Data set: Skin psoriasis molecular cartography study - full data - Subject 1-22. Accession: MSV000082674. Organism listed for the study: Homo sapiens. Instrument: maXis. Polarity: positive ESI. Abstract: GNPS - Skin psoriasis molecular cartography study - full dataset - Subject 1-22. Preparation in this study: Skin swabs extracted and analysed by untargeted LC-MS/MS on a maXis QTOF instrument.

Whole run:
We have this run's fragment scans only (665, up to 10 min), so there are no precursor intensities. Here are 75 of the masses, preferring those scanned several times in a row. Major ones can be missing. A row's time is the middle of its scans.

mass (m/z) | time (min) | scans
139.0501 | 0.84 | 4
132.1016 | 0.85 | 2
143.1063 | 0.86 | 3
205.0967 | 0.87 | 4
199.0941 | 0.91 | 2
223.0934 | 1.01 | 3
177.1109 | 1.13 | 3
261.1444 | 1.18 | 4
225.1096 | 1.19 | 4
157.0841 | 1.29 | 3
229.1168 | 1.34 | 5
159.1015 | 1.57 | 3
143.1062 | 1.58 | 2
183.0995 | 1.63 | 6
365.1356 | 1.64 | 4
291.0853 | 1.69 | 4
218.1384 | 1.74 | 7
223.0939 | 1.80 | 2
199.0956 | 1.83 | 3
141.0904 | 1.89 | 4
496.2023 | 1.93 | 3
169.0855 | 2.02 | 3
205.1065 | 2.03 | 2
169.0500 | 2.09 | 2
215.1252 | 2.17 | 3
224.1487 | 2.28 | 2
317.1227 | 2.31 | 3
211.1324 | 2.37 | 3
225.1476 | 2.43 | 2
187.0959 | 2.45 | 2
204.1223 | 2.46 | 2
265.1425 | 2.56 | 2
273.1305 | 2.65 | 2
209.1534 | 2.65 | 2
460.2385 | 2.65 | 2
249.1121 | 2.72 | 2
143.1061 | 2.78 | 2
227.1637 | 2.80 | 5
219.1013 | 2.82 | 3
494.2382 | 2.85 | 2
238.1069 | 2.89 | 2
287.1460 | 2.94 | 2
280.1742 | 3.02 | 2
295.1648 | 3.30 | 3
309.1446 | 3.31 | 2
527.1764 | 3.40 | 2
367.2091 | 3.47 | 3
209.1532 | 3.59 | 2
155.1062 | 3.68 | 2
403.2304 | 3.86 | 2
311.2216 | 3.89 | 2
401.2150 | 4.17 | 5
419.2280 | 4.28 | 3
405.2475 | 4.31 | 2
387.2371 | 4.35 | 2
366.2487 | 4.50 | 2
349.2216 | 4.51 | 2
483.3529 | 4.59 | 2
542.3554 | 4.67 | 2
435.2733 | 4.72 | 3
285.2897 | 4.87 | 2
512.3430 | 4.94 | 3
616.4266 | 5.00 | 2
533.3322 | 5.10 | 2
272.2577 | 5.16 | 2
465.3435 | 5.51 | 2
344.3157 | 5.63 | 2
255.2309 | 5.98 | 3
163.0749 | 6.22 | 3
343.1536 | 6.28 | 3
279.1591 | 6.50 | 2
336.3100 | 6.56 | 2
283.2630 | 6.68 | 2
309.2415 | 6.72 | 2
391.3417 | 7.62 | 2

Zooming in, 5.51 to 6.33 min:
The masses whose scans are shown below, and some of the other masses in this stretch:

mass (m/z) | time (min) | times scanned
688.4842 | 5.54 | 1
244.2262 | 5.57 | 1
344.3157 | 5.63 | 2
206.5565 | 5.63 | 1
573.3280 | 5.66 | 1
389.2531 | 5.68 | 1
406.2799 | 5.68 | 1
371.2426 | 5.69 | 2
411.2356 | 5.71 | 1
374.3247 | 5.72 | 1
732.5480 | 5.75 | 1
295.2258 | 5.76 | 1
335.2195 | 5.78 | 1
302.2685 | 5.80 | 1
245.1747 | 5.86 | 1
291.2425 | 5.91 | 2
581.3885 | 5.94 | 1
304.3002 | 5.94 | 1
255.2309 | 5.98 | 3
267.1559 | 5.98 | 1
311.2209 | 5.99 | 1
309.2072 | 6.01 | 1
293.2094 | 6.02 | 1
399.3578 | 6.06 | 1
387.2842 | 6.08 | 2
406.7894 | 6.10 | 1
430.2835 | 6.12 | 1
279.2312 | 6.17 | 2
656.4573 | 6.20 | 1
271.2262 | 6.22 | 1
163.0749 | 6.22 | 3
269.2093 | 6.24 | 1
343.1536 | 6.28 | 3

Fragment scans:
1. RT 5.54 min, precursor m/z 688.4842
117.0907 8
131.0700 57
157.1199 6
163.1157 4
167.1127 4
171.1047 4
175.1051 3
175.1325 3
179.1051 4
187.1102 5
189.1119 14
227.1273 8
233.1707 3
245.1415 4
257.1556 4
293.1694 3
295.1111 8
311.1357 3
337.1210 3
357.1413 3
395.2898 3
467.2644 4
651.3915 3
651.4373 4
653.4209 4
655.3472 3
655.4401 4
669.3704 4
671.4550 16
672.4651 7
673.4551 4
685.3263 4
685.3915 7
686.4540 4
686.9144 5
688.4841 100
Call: Ion formula probably C33H70NO13+. Confidence 0.60.
Peaks: 117.0907 = C6H13O2+; 131.0700 = C6H11O3+; 175.1325 = C9H19O3+; 179.1051 = C11H15O2+; 187.1102 = C13H15O+; 189.1119 = C9H17O4+; 227.1273 = C12H19O4+; 671.4550 = C33H67O13+ loss of NH3; 688.4841 = C33H70NO13+ precursor

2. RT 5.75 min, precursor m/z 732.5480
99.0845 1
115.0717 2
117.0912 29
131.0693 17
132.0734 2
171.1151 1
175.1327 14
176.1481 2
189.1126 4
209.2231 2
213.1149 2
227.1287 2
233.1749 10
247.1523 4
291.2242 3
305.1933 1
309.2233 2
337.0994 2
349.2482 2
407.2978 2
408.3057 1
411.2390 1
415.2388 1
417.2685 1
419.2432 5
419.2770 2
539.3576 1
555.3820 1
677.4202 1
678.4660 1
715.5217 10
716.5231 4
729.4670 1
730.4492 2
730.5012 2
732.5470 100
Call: [M+NH4]+ of C36H74O13, probably PPG (12), CC(O)COC(C)COC(C)COC(C)COC(C)COC(C)COC(C)COC(C)COC(C)COC(C)COC(C)COC(C)CO. Confidence 0.83. Likely class: Organooxygen compounds.
Structure candidates for C36H74O13 [M+NH4]+, most likely first: PPG (12), CC(O)COC(C)COC(C)COC(C)COC(C)COC(C)COC(C)COC(C)COC(C)COC(C)COC(C)COC(C)CO (0.83); not listed (0.17)
Peaks: 117.0912 = C6H13O2+; 131.0693 = C6H11O3+; 175.1327 = C9H19O3+; 189.1126 = C9H17O4+; 227.1287 = C12H19O4+; 233.1749 = C12H25O4+; 247.1523 = C12H23O5+; 305.1933 = C15H29O6+; 715.5217 = C36H75O13+ loss of NH3; 732.5470 = C36H78NO13+ precursor

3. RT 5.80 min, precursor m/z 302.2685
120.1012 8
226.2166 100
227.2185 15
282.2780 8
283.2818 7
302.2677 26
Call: Ion formula probably C17H36NO3+. A better scan would help confirm this. Confidence 0.77.
Peaks: 120.1012 = C5H14NO2+; 226.2166 = C14H28NO+ loss of C3H8O2; 302.2677 = C17H36NO3+ precursor

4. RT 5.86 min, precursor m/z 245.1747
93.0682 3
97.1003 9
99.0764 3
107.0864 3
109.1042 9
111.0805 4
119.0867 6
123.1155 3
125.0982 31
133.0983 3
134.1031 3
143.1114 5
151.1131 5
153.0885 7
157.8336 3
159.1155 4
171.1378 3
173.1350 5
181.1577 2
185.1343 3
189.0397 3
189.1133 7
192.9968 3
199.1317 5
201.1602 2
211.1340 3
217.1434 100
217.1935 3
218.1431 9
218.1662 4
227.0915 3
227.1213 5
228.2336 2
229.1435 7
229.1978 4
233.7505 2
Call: Neutral losses: C2H4 to 217.1434. Small ions: 97.1003 C7H13+. No formula scored well. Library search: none.

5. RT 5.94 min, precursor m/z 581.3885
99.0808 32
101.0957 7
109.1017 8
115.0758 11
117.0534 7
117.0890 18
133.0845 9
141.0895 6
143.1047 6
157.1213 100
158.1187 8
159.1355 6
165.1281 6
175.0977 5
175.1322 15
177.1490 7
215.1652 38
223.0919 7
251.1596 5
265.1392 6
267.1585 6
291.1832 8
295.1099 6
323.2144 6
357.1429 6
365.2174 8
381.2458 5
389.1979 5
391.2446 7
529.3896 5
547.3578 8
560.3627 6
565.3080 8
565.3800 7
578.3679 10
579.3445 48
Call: Small ions: 165.1281 C11H17O+, 117.0534 C5H9O3+, 115.0758 C6H11O2+, 109.1017 C8H13+. No formula scored well. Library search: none.

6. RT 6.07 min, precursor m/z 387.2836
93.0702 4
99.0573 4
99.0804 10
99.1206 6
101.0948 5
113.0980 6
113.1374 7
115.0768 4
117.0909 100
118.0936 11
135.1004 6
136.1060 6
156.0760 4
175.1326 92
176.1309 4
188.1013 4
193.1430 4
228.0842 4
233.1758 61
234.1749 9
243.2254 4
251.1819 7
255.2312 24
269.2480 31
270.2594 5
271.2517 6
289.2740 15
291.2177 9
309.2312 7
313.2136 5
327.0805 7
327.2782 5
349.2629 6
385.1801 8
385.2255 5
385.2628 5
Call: Small ions: 135.1004 C6H15O3+. Tentative formulas, best first: C20H39N2O5+ 0.21. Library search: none.

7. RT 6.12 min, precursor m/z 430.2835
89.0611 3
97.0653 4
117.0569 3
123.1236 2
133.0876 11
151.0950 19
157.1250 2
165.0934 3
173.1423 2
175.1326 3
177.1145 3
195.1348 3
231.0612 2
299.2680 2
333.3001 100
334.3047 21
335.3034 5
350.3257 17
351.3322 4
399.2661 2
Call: Tentatively 2-[2-(2-tridecoxyethoxy)ethoxy]ethyl hydrogen sulfate, CCCCCCCCCCCCCOCCOCCOCCOS(=O)(=O)O or a related isomer (C19H40O7S, [M+NH4]+). Confidence 0.64. Likely class: Organic sulfuric acids and derivatives.
Peaks: 151.0950 = C6H15O4+; 333.3001 = C19H41O4+ loss of H3NO3S

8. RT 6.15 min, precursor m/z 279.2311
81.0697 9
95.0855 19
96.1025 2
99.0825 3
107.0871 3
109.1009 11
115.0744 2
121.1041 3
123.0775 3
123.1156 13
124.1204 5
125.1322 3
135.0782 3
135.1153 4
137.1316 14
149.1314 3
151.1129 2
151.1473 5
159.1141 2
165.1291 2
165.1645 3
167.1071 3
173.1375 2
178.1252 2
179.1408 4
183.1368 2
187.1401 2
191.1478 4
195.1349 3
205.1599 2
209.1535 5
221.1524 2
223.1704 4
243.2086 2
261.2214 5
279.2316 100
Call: Ion formula C18H31O2+; adduct and structure open. Confidence 1.00.
Peaks: 81.0697 = C6H9+; 95.0855 = C7H11+; 109.1009 = C8H13+; 115.0744 = C6H11O2+; 123.1156 = C9H15+; 125.1322 = C9H17+; 135.1153 = C10H15+; 137.1316 = C10H17+; 149.1314 = C11H17+; 151.1473 = C11H19+; 165.1645 = C12H21+; 167.1071 = C10H15O2+; 183.1368 = C11H19O2+ loss of C7H12; 209.1535 = C13H21O2+ loss of C5H10; 221.1524 = C14H21O2+ loss of C4H10; 223.1704 = C14H23O2+ loss of C4H8; 243.2086 = C18H27+ loss of 2 H2O; 261.2214 = C18H29O+ loss of H2O; 279.2316 = C18H31O2+ precursor

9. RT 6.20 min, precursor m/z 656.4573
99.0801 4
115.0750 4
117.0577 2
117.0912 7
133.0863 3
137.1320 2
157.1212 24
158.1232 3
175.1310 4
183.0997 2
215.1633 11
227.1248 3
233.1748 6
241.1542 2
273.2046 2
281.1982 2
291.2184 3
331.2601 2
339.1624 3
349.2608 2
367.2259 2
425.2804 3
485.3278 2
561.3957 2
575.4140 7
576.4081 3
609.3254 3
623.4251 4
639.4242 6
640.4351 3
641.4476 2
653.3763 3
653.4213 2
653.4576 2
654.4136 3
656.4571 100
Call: Small ions: 137.1320 C10H17+, 133.0863 C6H13O3+. No formula scored well. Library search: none.

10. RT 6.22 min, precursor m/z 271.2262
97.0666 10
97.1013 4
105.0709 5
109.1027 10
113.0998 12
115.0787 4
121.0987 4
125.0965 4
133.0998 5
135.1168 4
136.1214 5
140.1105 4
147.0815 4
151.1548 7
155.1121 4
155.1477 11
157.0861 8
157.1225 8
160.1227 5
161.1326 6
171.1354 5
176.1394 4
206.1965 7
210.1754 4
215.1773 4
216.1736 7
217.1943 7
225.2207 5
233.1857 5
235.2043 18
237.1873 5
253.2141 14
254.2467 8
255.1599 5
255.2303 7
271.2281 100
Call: Ion formula C16H31O3+; adduct and structure open.

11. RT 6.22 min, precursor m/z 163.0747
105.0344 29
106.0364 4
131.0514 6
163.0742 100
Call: Ion formula C10H11O2+; adduct and structure open. Possibly formed in the source. Confidence 1.00.
Peaks: 105.0344 = C7H5O+ loss of C3H6O; 163.0742 = C10H11O2+ precursor

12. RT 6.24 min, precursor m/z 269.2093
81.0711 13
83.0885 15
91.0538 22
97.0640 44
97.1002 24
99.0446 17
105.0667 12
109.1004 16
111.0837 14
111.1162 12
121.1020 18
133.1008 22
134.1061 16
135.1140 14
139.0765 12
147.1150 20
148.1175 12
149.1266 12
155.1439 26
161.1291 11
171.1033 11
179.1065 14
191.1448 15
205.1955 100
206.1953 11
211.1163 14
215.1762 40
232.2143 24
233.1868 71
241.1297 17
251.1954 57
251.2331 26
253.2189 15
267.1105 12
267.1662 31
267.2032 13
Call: Ion formula C16H29O3+; adduct and structure open. A better scan would help confirm this.

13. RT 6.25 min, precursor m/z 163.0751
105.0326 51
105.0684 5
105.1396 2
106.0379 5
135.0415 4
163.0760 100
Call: Ion formula C10H11O2+; adduct and structure open. Possibly formed in the source. Confidence 1.00.
Peaks: 105.0326 = C7H5O+ loss of C3H6O; 105.0684 = C8H9+ loss of C2H2O2; 163.0760 = C10H11O2+ precursor

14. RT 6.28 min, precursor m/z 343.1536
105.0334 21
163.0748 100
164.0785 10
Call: [M+H]+ of C20H22O5; best candidate, uncertain: Di(propylene glycol) dibenzoate, CC(COCC(C)OC(=O)c1ccccc1)OC(=O)c1ccccc1. Confidence 0.61. Likely class: Benzene and substituted derivatives.
Structure candidates for C20H22O5 [M+H]+, most likely first: Di(propylene glycol) dibenzoate, CC(COCC(C)OC(=O)c1ccccc1)OC(=O)c1ccccc1 (0.61); 2-(2-benzoyloxypropoxy)propyl benzoate, CC(COC(=O)c1ccccc1)OCC(C)OC(=O)c1ccccc1 (0.11); 3-(3-benzoyloxypropoxy)propyl benzoate, O=C(OCCCOCCCOC(=O)c1ccccc1)c1ccccc1 (0.10); 2-(1-benzoyloxypropan-2-yloxy)propyl benzoate, CC(COC(=O)c1ccccc1)OC(C)COC(=O)c1ccccc1 (0.09); not listed (0.09)
Peaks: 105.0334 = C7H5O+; 163.0748 = C10H11O2+

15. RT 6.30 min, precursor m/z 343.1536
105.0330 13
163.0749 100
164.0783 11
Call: [M+H]+ of C20H22O5; best candidate, uncertain: Di(propylene glycol) dibenzoate, CC(COCC(C)OC(=O)c1ccccc1)OC(=O)c1ccccc1. Confidence 0.61. Likely class: Benzene and substituted derivatives.
Structure candidates for C20H22O5 [M+H]+, most likely first: Di(propylene glycol) dibenzoate, CC(COCC(C)OC(=O)c1ccccc1)OC(=O)c1ccccc1 (0.61); 2-(2-benzoyloxypropoxy)propyl benzoate, CC(COC(=O)c1ccccc1)OCC(C)OC(=O)c1ccccc1 (0.11); 3-(3-benzoyloxypropoxy)propyl benzoate, O=C(OCCCOCCCOC(=O)c1ccccc1)c1ccccc1 (0.10); 2-(1-benzoyloxypropan-2-yloxy)propyl benzoate, CC(COC(=O)c1ccccc1)OC(C)COC(=O)c1ccccc1 (0.09); not listed (0.09)
Peaks: 105.0330 = C7H5O+; 163.0749 = C10H11O2+

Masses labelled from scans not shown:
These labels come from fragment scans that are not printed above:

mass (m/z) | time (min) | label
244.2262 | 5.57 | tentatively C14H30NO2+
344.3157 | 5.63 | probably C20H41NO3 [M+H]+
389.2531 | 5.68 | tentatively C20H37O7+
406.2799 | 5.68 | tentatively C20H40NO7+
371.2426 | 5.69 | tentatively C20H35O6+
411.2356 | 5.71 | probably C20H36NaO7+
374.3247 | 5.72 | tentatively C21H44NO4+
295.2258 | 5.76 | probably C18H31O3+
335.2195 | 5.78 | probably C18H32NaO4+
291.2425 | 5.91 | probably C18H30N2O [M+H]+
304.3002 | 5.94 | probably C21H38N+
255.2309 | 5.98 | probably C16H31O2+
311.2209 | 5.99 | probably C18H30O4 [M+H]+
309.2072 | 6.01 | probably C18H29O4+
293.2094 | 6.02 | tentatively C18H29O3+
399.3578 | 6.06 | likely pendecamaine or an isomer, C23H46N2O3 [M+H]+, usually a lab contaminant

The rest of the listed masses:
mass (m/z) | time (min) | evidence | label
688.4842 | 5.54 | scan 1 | tentatively C33H70NO13+
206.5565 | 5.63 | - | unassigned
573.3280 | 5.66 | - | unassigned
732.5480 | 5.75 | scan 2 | likely PPG (12), C36H74O13 [M+NH4]+, usually a lab contaminant
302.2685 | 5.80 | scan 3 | tentatively C17H36NO3+
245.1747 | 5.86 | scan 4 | unassigned
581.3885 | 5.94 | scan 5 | unassigned
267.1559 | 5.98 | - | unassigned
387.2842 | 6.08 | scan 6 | unassigned
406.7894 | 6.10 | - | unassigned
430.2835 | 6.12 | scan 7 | tentatively 2-[2-(2-tridecoxyethoxy)ethoxy]ethyl hydrogen sulfate or an isomer, C19H40O7S [M+NH4]+, usually a lab contaminant
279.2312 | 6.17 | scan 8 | C18H31O2+
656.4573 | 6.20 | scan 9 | unassigned
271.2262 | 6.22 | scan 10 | probably C16H31O3+
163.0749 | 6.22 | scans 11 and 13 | C10H11O2+
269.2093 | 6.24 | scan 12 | probably C16H29O3+
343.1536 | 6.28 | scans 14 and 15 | tentatively Di(propylene glycol) dibenzoate, C20H22O5 [M+H]+, usually a lab contaminant